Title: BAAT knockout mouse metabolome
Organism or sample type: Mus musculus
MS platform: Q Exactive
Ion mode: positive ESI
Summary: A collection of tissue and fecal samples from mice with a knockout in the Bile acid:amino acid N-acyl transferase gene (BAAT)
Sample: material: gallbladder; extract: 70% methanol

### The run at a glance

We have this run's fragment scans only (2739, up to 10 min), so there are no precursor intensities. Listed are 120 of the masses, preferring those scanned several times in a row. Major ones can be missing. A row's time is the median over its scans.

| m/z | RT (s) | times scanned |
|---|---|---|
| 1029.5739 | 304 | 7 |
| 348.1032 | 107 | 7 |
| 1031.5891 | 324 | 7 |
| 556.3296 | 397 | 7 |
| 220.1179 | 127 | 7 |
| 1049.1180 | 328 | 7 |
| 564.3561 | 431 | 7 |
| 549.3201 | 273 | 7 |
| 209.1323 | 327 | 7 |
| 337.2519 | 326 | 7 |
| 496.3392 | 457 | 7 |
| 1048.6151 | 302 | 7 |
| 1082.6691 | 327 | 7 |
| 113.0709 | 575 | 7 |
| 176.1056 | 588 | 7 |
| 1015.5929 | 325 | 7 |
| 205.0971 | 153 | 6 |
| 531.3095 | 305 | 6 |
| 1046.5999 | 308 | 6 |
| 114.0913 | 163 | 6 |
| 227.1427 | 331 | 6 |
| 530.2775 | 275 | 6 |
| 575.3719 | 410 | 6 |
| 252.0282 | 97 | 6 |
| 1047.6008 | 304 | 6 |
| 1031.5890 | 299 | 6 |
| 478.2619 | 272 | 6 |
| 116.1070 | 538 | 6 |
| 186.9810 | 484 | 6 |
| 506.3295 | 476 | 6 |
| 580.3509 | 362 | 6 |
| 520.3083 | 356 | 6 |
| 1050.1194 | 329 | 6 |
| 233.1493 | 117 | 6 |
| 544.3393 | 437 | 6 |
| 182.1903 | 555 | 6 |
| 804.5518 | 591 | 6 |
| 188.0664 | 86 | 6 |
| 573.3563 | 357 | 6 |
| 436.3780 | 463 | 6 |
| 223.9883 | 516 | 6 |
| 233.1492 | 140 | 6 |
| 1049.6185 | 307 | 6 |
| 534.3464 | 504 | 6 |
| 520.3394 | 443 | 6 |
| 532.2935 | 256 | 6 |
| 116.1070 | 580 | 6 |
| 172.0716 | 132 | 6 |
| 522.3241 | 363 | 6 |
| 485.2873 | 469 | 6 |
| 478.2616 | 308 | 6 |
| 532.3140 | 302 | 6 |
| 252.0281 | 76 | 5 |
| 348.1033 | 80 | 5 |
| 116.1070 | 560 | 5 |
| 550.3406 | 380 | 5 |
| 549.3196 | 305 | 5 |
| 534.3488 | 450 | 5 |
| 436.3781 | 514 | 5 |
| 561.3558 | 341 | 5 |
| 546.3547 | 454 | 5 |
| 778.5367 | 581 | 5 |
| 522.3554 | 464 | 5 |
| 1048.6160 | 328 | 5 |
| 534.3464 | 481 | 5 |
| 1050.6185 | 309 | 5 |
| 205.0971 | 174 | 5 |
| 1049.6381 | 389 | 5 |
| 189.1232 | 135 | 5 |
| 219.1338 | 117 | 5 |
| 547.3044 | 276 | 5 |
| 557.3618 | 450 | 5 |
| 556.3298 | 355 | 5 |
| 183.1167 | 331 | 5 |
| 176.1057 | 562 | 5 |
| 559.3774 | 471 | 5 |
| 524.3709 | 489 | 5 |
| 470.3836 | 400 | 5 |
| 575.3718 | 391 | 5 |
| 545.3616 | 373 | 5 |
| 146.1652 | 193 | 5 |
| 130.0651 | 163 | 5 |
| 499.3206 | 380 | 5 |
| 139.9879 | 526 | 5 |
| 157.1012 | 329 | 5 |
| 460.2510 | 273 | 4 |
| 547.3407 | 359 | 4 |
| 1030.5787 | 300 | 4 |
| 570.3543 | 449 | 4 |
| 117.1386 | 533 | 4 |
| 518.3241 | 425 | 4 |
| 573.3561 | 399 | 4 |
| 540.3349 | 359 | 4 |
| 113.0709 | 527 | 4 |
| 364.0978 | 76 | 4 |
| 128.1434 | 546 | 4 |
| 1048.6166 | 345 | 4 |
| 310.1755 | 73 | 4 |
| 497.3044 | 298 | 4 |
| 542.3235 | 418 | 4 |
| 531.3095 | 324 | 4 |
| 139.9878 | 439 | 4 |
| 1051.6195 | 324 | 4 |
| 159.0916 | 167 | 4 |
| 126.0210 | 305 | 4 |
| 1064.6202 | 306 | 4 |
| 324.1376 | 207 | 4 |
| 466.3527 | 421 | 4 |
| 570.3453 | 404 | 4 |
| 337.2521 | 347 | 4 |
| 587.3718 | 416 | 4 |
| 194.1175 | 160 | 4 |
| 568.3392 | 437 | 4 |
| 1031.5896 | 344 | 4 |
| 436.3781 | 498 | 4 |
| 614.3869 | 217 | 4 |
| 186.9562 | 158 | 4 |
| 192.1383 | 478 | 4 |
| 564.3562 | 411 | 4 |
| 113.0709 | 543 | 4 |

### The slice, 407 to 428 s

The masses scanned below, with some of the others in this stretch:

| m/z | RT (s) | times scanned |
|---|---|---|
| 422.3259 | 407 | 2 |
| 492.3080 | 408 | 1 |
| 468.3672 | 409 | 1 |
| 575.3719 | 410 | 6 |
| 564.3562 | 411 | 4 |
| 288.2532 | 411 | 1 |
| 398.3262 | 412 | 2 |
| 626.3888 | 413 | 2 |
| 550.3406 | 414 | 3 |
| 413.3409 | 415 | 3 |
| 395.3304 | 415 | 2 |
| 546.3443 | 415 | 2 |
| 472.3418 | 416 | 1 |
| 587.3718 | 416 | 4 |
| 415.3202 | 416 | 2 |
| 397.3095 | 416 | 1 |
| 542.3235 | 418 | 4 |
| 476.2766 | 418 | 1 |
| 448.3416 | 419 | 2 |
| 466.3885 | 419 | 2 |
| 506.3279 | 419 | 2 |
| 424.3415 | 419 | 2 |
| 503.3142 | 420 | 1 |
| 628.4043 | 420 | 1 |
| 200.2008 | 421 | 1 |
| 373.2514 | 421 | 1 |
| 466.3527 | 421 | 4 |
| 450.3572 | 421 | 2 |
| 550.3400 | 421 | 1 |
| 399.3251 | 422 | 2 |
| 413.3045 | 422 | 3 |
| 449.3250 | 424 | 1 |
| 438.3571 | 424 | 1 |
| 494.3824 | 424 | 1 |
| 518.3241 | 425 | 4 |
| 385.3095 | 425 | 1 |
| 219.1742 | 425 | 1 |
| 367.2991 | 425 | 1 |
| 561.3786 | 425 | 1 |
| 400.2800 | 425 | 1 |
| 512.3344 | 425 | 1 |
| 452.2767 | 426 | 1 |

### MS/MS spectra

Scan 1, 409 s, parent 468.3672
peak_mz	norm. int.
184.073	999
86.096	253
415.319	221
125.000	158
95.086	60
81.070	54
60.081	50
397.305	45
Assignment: By mass alone: 95.086 C7H11+, 86.096 C5H12N+, 81.070 C6H9+, 60.081 C3H10N+.

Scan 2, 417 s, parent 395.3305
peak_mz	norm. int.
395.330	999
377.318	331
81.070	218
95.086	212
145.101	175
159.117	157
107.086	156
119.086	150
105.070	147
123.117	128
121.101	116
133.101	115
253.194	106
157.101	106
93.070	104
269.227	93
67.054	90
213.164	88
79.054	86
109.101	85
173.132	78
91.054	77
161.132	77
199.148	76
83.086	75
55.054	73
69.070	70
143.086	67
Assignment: Ion formula C28H43O+; adduct and structure open. Confidence 1.00.
Peaks: 55.054: C4H7+; 67.054: C5H7+; 69.070: C5H9+; 79.054: C6H7+; 81.070: C6H9+; 83.086: C6H11+; 91.054: C7H7+; 93.070: C7H9+; 95.086: C7H11+; 105.070: C8H9+; 107.086: C8H11+; 109.101: C8H13+; 119.086: C9H11+; 121.101: C9H13+; 123.117: C9H15+; 133.101: C10H13+; 143.086: C11H11+; 145.101: C11H13+; 157.101: C12H13+; 159.117: C12H15+; 161.132: C12H17+; 173.132: C13H17+; 199.148: C15H19+ loss of C13H24O; 213.164: C16H21+ loss of C12H22O; 253.194: C19H25+ loss of C9H18O; 395.330: C28H43O+ (precursor)

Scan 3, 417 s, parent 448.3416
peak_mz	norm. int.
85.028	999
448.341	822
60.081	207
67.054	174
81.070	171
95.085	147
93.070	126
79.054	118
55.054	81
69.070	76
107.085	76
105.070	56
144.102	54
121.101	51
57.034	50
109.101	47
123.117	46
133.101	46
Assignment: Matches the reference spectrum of CAR 20:4: C27H45NO4, ion [M+H]+. Compound class: acylcarnitine.
Peaks: 55.054: C4H7+; 57.034: C3H5O+; 60.081: C3H10N+; 67.054: C5H7+; 69.070: C5H9+; 79.054: C6H7+; 81.070: C6H9+; 85.028: C4H5O2+; 93.070: C7H9+; 95.085: C7H11+; 105.070: C8H9+; 107.085: C8H11+; 109.101: C8H13+; 121.101: C9H13+; 123.117: C9H15+; 133.101: C10H13+; 144.102: C7H14NO2+; 448.341: C27H46NO4+ (precursor)

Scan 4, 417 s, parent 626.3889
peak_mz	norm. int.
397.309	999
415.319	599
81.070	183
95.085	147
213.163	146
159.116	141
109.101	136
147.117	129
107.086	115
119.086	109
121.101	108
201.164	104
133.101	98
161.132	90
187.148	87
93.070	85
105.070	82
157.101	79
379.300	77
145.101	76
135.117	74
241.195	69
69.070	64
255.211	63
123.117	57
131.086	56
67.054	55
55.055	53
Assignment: Ion C33H56NO10+, likely [M+NH4]+ of C33H52O10; structure open. Confidence 0.94. Class: Steroids and steroid derivatives.
Peaks: 55.055: C4H7+; 67.054: C5H7+; 69.070: C5H9+; 81.070: C6H9+; 93.070: C7H9+; 95.085: C7H11+; 105.070: C8H9+; 107.086: C8H11+; 109.101: C8H13+; 119.086: C9H11+; 121.101: C9H13+; 123.117: C9H15+; 131.086: C10H11+; 133.101: C10H13+; 135.117: C10H15+; 145.101: C11H13+; 147.117: C11H15+; 157.101: C12H13+; 159.116: C12H15+; 161.132: C12H17+; 187.148: C14H19+; 201.164: C15H21+; 213.163: C16H21+; 241.195: C18H25+; 255.211: C19H27+; 397.309: C27H41O2+; 415.319: C27H43O3+

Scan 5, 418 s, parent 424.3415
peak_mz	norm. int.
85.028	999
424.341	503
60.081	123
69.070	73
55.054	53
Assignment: Ion formula C25H46NO4+; adduct and structure open. Confidence 1.00. Class: Fatty Acyls.
Peaks: 55.054: C4H7+; 60.081: C3H10N+; 69.070: C5H9+; 85.028: C4H5O2+; 424.341: C25H46NO4+ (precursor)

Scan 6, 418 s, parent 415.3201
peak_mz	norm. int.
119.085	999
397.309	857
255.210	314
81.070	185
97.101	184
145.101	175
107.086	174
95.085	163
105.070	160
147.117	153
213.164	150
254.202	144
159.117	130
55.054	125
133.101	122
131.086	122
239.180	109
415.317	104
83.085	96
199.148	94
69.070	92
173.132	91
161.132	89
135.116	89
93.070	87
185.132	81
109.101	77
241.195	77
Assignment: Ion formula C27H43O3+; adduct and structure open. Confidence 1.00.
Peaks: 55.054: C4H7+; 69.070: C5H9+; 81.070: C6H9+; 83.085: C6H11+; 93.070: C7H9+; 95.085: C7H11+; 97.101: C7H13+; 105.070: C8H9+; 107.086: C8H11+; 109.101: C8H13+; 119.085: C9H11+; 131.086: C10H11+; 133.101: C10H13+; 135.116: C10H15+; 145.101: C11H13+; 147.117: C11H15+; 159.117: C12H15+; 161.132: C12H17+; 173.132: C13H17+; 185.132: C14H17+; 199.148: C15H19+; 213.164: C16H21+; 239.180: C18H23+ loss of C9H20O3; 241.195: C18H25+ loss of C9H18O3; 254.202: C19H26+•; 255.210: C19H27+ loss of C8H16O3; 397.309: C27H41O2+ loss of H2O; 415.317: C27H43O3+ (precursor)

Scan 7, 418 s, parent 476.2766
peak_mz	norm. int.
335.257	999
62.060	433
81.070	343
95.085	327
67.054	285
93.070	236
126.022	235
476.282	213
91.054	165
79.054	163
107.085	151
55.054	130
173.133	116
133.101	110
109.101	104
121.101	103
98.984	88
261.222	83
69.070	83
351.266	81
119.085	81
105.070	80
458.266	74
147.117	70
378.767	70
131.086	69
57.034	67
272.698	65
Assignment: Level 3: LPE 18:3 | C23H42NO7P | [M+H]+.
Peaks: 55.054: C4H7+; 57.034: C3H5O+; 62.060: C2H8NO+; 67.054: C5H7+; 69.070: C5H9+; 79.054: C6H7+; 81.070: C6H9+; 91.054: C7H7+; 93.070: C7H9+; 95.085: C7H11+; 98.984: H4O4P+; 105.070: C8H9+; 107.085: C8H11+; 109.101: C8H13+; 119.085: C9H11+; 121.101: C9H13+; 131.086: C10H11+; 133.101: C10H13+; 147.117: C11H15+; 173.133: C13H17+; 335.257: C21H35O3+ loss of C2H8NO4P; 351.266: C18H40O4P+ loss of C5H3NO3; 458.266: C23H41NO6P+ loss of H2O; 476.282: C23H43NO7P+ (precursor)

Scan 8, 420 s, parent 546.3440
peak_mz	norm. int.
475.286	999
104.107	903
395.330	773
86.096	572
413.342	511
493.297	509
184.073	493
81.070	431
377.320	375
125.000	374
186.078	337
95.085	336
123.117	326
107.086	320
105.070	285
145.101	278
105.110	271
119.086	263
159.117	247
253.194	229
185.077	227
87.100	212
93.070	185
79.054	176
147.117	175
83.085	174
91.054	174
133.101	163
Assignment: By mass alone: 159.117 C12H15+, 147.117 C11H15+, 145.101 C11H13+, 133.101 C10H13+, 123.117 C9H15+, 119.086 C9H11+, 107.086 C8H11+, 105.070 C8H9+, 104.107 C5H14NO+, 95.085 C7H11+, 93.070 C7H9+, 91.054 C7H7+, 86.096 C5H12N+, 83.085 C6H11+, 81.070 C6H9+, 79.054 C6H7+. Often a marker: 104.107 (choline), 91.054 (benzyl or tropylium); isomers are possible.

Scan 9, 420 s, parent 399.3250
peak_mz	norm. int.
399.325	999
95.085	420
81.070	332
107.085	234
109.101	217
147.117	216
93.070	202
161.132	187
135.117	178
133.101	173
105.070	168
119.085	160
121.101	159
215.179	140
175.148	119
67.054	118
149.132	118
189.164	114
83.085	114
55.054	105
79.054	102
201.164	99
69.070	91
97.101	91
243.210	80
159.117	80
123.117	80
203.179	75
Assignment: Level 3: related to the [M+H-2H2O]+ ion of ChenoDeoxyCholic acid, CC(CCC(=O)O)C1CCC2C3C(O)CC4CC(O)CCC4(C)C3CCC12C, with +C3H6 (+42.0470 Da). 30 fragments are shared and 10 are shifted. Ion formula C27H43O2+. The formula is firmer than the structure.
Peaks: 55.054: C4H7+; 67.054: C5H7+; 81.070: C6H9+; 83.085: C6H11+; 93.070: C7H9+; 95.085: C7H11+; 97.101: C7H13+; 105.070: C8H9+; 107.085: C8H11+; 109.101: C8H13+; 119.085: C9H11+; 121.101: C9H13+; 123.117: C9H15+; 133.101: C10H13+; 135.117: C10H15+; 147.117: C11H15+; 149.132: C11H17+; 159.117: C12H15+; 161.132: C12H17+; 175.148: C13H19+; 189.164: C14H21+; 201.164: C15H21+ loss of C12H22O2; 203.179: C15H23+ loss of C12H20O2; 215.179: C16H23+ loss of C11H20O2; 243.210: C18H27+ loss of C9H16O2; 399.325: C27H43O2+ (precursor)

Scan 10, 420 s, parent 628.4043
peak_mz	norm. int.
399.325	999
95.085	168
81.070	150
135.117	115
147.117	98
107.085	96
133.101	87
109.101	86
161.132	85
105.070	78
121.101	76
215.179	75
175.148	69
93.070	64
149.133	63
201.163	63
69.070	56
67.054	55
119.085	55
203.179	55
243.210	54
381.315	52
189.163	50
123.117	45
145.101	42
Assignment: Ion C33H58NO10+, likely [M+NH4]+ of C33H54O10; structure open. Confidence 0.98.
Peaks: 67.054: C5H7+; 69.070: C5H9+; 81.070: C6H9+; 93.070: C7H9+; 95.085: C7H11+; 105.070: C8H9+; 107.085: C8H11+; 109.101: C8H13+; 119.085: C9H11+; 121.101: C9H13+; 123.117: C9H15+; 133.101: C10H13+; 135.117: C10H15+; 145.101: C11H13+; 147.117: C11H15+; 149.133: C11H17+; 161.132: C12H17+; 175.148: C13H19+; 189.163: C14H21+; 201.163: C15H21+; 203.179: C15H23+; 215.179: C16H23+; 243.210: C18H27+; 399.325: C27H43O2+

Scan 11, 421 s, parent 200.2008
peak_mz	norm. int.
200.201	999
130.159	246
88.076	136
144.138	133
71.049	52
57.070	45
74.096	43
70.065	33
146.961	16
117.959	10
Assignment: Ion C12H26NO+, likely [M+H]+ of C12H25NO; structure open. Confidence 0.99.
Peaks: 57.070: C4H9+ loss of C8H17NO; 70.065: C4H8N+ loss of C8H18O; 71.049: C4H7O+ loss of C8H19N; 74.096: C4H12N+ loss of C8H14O; 88.076: C4H10NO+ loss of C8H16; 130.159: C8H20N+ loss of C4H6O; 144.138: C8H18NO+ loss of C4H8; 200.201: C12H26NO+ (precursor)
Possible structures for C12H25NO [M+H]+ (probability): N,N-dibutylbutanamide, CCCCN(CCCC)C(=O)CCC (0.47); other (0.53)

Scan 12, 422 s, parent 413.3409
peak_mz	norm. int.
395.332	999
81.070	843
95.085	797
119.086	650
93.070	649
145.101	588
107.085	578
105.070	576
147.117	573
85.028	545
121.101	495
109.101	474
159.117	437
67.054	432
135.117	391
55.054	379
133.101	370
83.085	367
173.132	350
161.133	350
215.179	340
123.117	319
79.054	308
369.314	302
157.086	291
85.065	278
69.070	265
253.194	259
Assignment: Ion formula C28H45O2+; adduct and structure open. Confidence 1.00.
Peaks: 55.054: C4H7+; 67.054: C5H7+; 69.070: C5H9+; 79.054: C6H7+; 81.070: C6H9+; 83.085: C6H11+; 85.028: C4H5O2+; 85.065: C5H9O+; 93.070: C7H9+; 95.085: C7H11+; 105.070: C8H9+; 107.085: C8H11+; 109.101: C8H13+; 119.086: C9H11+; 121.101: C9H13+; 123.117: C9H15+; 133.101: C10H13+; 135.117: C10H15+; 145.101: C11H13+; 147.117: C11H15+; 159.117: C12H15+; 161.133: C12H17+; 173.132: C13H17+; 215.179: C16H23+ loss of C12H22O2; 253.194: C19H25+ loss of C9H20O2; 369.314: C26H41O+ loss of C2H4O

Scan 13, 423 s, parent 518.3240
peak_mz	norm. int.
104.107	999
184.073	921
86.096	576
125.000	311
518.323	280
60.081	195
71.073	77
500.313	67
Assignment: Lipid: LPC 18:3 (C26H48NO7P, [M+H]+).
Peaks: 60.081: C3H10N+; 86.096: C5H12N+; 104.107: C5H14NO+; 125.000: C2H6O4P+; 184.073: C5H15NO4P+; 500.313: C26H47NO6P+ loss of H2O; 518.323: C26H49NO7P+ (precursor)

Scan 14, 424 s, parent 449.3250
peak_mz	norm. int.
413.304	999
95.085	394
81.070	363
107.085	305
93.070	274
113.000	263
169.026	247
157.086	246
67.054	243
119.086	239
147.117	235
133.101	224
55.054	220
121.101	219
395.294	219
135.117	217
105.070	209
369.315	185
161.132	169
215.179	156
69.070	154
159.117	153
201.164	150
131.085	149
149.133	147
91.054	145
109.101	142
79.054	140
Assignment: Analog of Glycoursodeoxycholic acid (CC(CCC(=O)NCC(=O)O)C1CCC2C3C(O)CC4CC(O)CCC4(C)C3CCC12C); mass difference -0.9952, +CH -N. (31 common, 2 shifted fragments) That gives C27H44O5 ([M+H]+). The formula is firmer than the structure.
Peaks: 55.054: C4H7+; 67.054: C5H7+; 69.070: C5H9+; 79.054: C6H7+; 81.070: C6H9+; 91.054: C7H7+; 93.070: C7H9+; 95.085: C7H11+; 105.070: C8H9+; 107.085: C8H11+; 109.101: C8H13+; 119.086: C9H11+; 121.101: C9H13+; 131.085: C10H11+; 133.101: C10H13+; 135.117: C10H15+; 147.117: C11H15+; 149.133: C11H17+; 157.086: C8H13O3+; 159.117: C12H15+; 161.132: C12H17+; 201.164: C15H21+; 215.179: C16H23+; 413.304: C27H41O3+ loss of 2 H2O

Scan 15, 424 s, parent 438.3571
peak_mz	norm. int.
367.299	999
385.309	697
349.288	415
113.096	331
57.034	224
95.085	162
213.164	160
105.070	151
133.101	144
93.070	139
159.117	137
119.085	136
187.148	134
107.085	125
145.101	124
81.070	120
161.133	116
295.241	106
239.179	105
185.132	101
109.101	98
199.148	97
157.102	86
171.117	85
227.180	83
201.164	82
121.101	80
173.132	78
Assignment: [M+NH4]+ of C26H44O4; a weak lead is CCC(=O)CCC(C)C1CCC2C3C(O)CC4CC(O)CCC4(C)C3CC(O)C12C or something close to it. Confidence 0.51.
Peaks: 57.034: C3H5O+; 81.070: C6H9+; 93.070: C7H9+; 95.085: C7H11+; 105.070: C8H9+; 107.085: C8H11+; 109.101: C8H13+; 113.096: C7H13O+; 119.085: C9H11+; 121.101: C9H13+; 133.101: C10H13+; 145.101: C11H13+; 157.102: C12H13+; 159.117: C12H15+; 161.133: C12H17+; 171.117: C13H15+; 173.132: C13H17+; 185.132: C14H17+; 187.148: C14H19+; 199.148: C15H19+; 201.164: C15H21+; 213.164: C16H21+; 227.180: C17H23+; 239.179: C18H23+; 349.288: C26H37+; 367.299: C26H39O+; 385.309: C26H41O2+ loss of 2 H2O + NH3
Possible structures for C26H44O4 [M+NH4]+ (probability): CCC(=O)CCC(C)C1CCC2C3C(O)CC4CC(O)CCC4(C)C3CC(O)C12C (0.40); CC(C=O)CC(C)C1CCC2C3C(O)C(C)C4CC(O)CCC4(C)C3CC(O)C12C (0.07); CC(=O)CCC(C)C1CCC2C3C(O)CC4(C)CC(O)CCC4(C)C3CC(O)C12C (0.04); CCC(=O)CCC(C)C1CCC2C3CC(O)C4CC(O)CCC4(C)C3CC(O)C12C (0.04); other (0.45)

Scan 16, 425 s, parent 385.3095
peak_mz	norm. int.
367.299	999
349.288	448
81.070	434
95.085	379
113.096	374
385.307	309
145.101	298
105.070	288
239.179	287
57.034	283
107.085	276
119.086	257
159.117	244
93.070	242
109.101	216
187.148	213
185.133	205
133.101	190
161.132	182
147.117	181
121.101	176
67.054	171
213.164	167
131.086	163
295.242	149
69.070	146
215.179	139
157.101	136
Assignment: Comes out with scan 15, and the two masses fit one molecule, C26H44O4, as [M+NH4]+ there and [M+H-2H2O]+ here. So this ion is probably C26H41O2+.
Peaks: 57.034: C3H5O+; 67.054: C5H7+; 69.070: C5H9+; 81.070: C6H9+; 93.070: C7H9+; 95.085: C7H11+; 105.070: C8H9+; 107.085: C8H11+; 109.101: C8H13+; 113.096: C7H13O+; 119.086: C9H11+; 121.101: C9H13+; 131.086: C10H11+; 133.101: C10H13+; 145.101: C11H13+; 147.117: C11H15+; 157.101: C12H13+; 159.117: C12H15+; 161.132: C12H17+; 185.133: C14H17+; 187.148: C14H19+ loss of C12H22O2; 213.164: C16H21+ loss of C10H20O2; 215.179: C16H23+ loss of C10H18O2; 239.179: C18H23+ loss of C8H18O2; 295.242: C22H31+ loss of C4H10O2; 349.288: C26H37+ loss of 2 H2O; 367.299: C26H39O+ loss of H2O; 385.307: C26H41O2+ (precursor)

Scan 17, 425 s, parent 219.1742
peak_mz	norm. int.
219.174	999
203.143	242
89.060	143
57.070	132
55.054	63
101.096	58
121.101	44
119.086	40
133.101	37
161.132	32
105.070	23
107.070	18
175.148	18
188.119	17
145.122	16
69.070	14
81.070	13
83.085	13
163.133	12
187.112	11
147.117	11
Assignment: [M+H-H2O]+ of C15H24O2, probably 3,5-Di-tert-butyl-4-hydroxybenzyl alcohol, CC(C)(C)c1cc(CO)cc(C(C)(C)C)c1O. Confidence 0.82.
Peaks: 55.054: C4H7+ loss of C11H16O; 57.070: C4H9+ (*C(C)(C)C); 69.070: C5H9+ loss of C10H14O; 81.070: C6H9+ loss of C9H14O; 83.085: C6H11+ loss of C9H12O; 101.096: C6H13O+ loss of C9H10; 105.070: C8H9+ loss of C7H14O; 119.086: C9H11+ loss of C6H12O; 121.101: C9H13+ loss of C6H10O; 133.101: C10H13+ loss of C5H10O; 147.117: C11H15+ loss of C4H8O; 161.132: C12H17+ loss of C3H6O; 175.148: C13H19+ loss of C2H4O; 203.143: C14H19O+ loss of CH4; 219.174: C15H23O+ (precursor)
Possible structures for C15H24O2 [M+H-H2O]+ (probability): 3,5-Di-tert-butyl-4-hydroxybenzyl alcohol, CC(C)(C)c1cc(CO)cc(C(C)(C)C)c1O (0.82); 2,6-di-tert-butyl-4-methoxyphenol, COc1cc(C(C)(C)C)c(O)c(C(C)(C)C)c1 (0.11); other (0.07)

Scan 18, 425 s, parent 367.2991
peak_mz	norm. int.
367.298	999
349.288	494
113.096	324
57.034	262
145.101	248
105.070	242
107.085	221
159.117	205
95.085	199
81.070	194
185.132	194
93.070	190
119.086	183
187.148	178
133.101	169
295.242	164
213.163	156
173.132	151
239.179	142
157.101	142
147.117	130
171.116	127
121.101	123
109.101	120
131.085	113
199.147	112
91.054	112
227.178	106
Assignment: Ion formula C26H39O+; adduct and structure open. Confidence 1.00. Class: Steroids and steroid derivatives.
Peaks: 57.034: C3H5O+; 81.070: C6H9+; 91.054: C7H7+; 93.070: C7H9+; 95.085: C7H11+; 105.070: C8H9+; 107.085: C8H11+; 109.101: C8H13+; 113.096: C7H13O+; 119.086: C9H11+; 121.101: C9H13+; 131.085: C10H11+; 133.101: C10H13+; 145.101: C11H13+; 147.117: C11H15+; 157.101: C12H13+; 159.117: C12H15+; 171.116: C13H15+ loss of C13H24O; 173.132: C13H17+ loss of C13H22O; 185.132: C14H17+ loss of C12H22O; 187.148: C14H19+ loss of C12H20O; 199.147: C15H19+ loss of C11H20O; 213.163: C16H21+ loss of C10H18O; 239.179: C18H23+ loss of C8H16O; 295.242: C22H31+ loss of C4H8O; 349.288: C26H37+ loss of H2O; 367.298: C26H39O+ (precursor)

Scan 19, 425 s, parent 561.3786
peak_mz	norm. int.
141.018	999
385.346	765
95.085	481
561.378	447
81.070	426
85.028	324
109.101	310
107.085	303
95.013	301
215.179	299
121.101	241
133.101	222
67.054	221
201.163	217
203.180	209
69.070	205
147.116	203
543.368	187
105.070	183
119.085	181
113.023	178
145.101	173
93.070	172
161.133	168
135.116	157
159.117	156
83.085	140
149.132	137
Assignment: Tentative composition C33H53O7+. Confidence 0.65.
Peaks: 67.054: C5H7+; 69.070: C5H9+; 81.070: C6H9+; 83.085: C6H11+; 85.028: C4H5O2+; 93.070: C7H9+; 95.013: C5H3O2+; 95.085: C7H11+; 105.070: C8H9+; 107.085: C8H11+; 109.101: C8H13+; 113.023: C5H5O3+; 119.085: C9H11+; 121.101: C9H13+; 133.101: C10H13+; 135.116: C10H15+; 141.018: C6H5O4+; 145.101: C11H13+; 147.116: C11H15+; 149.132: C11H17+; 159.117: C12H15+; 161.133: C12H17+; 201.163: C15H21+; 203.180: C15H23+; 215.179: C16H23+; 385.346: C27H45O+ loss of C6H8O6; 543.368: C33H51O6+ loss of H2O; 561.378: C33H53O7+ (precursor)

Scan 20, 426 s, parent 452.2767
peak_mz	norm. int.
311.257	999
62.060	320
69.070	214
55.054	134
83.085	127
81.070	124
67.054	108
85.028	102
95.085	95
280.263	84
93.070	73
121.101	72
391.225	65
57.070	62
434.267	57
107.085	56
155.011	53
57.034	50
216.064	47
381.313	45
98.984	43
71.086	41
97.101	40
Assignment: Lipid: LPE 16:1 (C21H42NO7P, [M+H]+).
Peaks: 55.054: C4H7+; 57.034: C3H5O+; 57.070: C4H9+; 62.060: C2H8NO+; 67.054: C5H7+; 69.070: C5H9+; 71.086: C5H11+; 81.070: C6H9+; 83.085: C6H11+; 85.028: C4H5O2+; 93.070: C7H9+; 95.085: C7H11+; 97.101: C7H13+; 98.984: H4O4P+; 107.085: C8H11+; 121.101: C9H13+; 155.011: C3H8O5P+; 280.263: C18H34NO+ loss of C3H9O6P; 311.257: C19H35O3+ loss of C2H8NO4P; 391.225: C19H36O6P+ loss of C2H7NO; 434.267: C21H41NO6P+ loss of H2O

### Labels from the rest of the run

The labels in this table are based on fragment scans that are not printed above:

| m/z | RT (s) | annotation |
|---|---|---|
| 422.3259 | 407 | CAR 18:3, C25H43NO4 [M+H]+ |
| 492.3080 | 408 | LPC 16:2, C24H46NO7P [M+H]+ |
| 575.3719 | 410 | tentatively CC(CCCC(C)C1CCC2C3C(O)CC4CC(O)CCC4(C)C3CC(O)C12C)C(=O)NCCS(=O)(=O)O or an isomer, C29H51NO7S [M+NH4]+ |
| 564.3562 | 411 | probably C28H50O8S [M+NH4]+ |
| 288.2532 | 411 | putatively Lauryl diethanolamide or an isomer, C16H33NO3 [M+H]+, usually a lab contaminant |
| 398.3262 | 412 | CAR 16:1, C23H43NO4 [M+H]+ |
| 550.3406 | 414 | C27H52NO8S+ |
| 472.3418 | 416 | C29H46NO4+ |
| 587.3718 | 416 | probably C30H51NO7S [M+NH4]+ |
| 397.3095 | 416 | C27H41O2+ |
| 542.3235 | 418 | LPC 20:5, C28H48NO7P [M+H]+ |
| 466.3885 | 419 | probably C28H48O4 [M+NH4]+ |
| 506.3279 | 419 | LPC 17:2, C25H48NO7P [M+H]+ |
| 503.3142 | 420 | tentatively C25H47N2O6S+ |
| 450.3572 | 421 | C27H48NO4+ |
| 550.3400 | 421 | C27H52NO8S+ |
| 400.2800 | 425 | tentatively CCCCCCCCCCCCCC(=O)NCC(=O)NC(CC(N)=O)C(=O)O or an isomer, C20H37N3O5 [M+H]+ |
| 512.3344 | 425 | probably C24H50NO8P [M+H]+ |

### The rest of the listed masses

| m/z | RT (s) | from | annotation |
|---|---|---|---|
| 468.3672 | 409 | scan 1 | unknown |
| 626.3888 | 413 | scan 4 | probably C33H52O10 [M+NH4]+ |
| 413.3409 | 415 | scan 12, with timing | probably [M+H-2H2O]+ of the molecule that gives 466.3885 (C28H48O4) |
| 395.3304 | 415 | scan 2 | C28H43O+ |
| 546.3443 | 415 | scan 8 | unknown |
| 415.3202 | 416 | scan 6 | C27H43O3+ |
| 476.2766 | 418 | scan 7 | LPE 18:3, C23H42NO7P [M+H]+ |
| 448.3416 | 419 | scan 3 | putatively CAR 20:4, C27H45NO4 [M+H]+ |
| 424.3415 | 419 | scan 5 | C25H46NO4+ |
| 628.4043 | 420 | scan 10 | probably C33H54O10 [M+NH4]+ |
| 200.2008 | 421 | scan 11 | probably C12H25NO [M+H]+ |
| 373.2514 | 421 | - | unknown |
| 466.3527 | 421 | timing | probably [M+NH4]+ of the molecule that gives 449.3250 (C27H44O5) |
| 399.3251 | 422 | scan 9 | C27H43O2+ |
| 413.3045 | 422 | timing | probably [M+H-2H2O]+ of the molecule that gives 449.3250 (C27H44O5) |
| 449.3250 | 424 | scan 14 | probably C27H44O5 [M+H]+ |
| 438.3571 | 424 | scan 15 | tentatively CCC(=O)CCC(C)C1CCC2C3C(O)CC4CC(O)CCC4(C)C3CC(O)C12C or an isomer, C26H44O4 [M+NH4]+ |
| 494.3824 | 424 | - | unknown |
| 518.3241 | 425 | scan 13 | LPC 18:3, C26H48NO7P [M+H]+ |
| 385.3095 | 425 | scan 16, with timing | probably [M+H-2H2O]+ of the molecule that gives 438.3571 (C26H44O4) |
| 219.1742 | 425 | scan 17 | likely 3,5-Di-tert-butyl-4-hydroxybenzyl alcohol, C15H24O2 [M+H-H2O]+, usually a lab contaminant |
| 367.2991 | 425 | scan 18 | C26H39O+ |
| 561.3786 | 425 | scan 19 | tentatively C33H53O7+ |
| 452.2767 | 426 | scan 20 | LPE 16:1, C21H42NO7P [M+H]+ |

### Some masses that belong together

- At 419 s, 2 masses probably come from one molecule, C28H48O4: 466.3885 [M+NH4]+ and 413.3409 [M+H-2H2O]+.
- At 424 s, 3 masses probably come from one molecule, C27H44O5: 449.3250 [M+H]+, 466.3527 [M+NH4]+ and 413.3045 [M+H-2H2O]+.
- At 424 s, 2 masses probably come from one molecule, tentatively CCC(=O)CCC(C)C1CCC2C3C(O)CC4CC(O)CCC4(C)C3CC(O)C12C or an isomer (C26H44O4): 438.3571 [M+NH4]+ and 385.3095 [M+H-2H2O]+.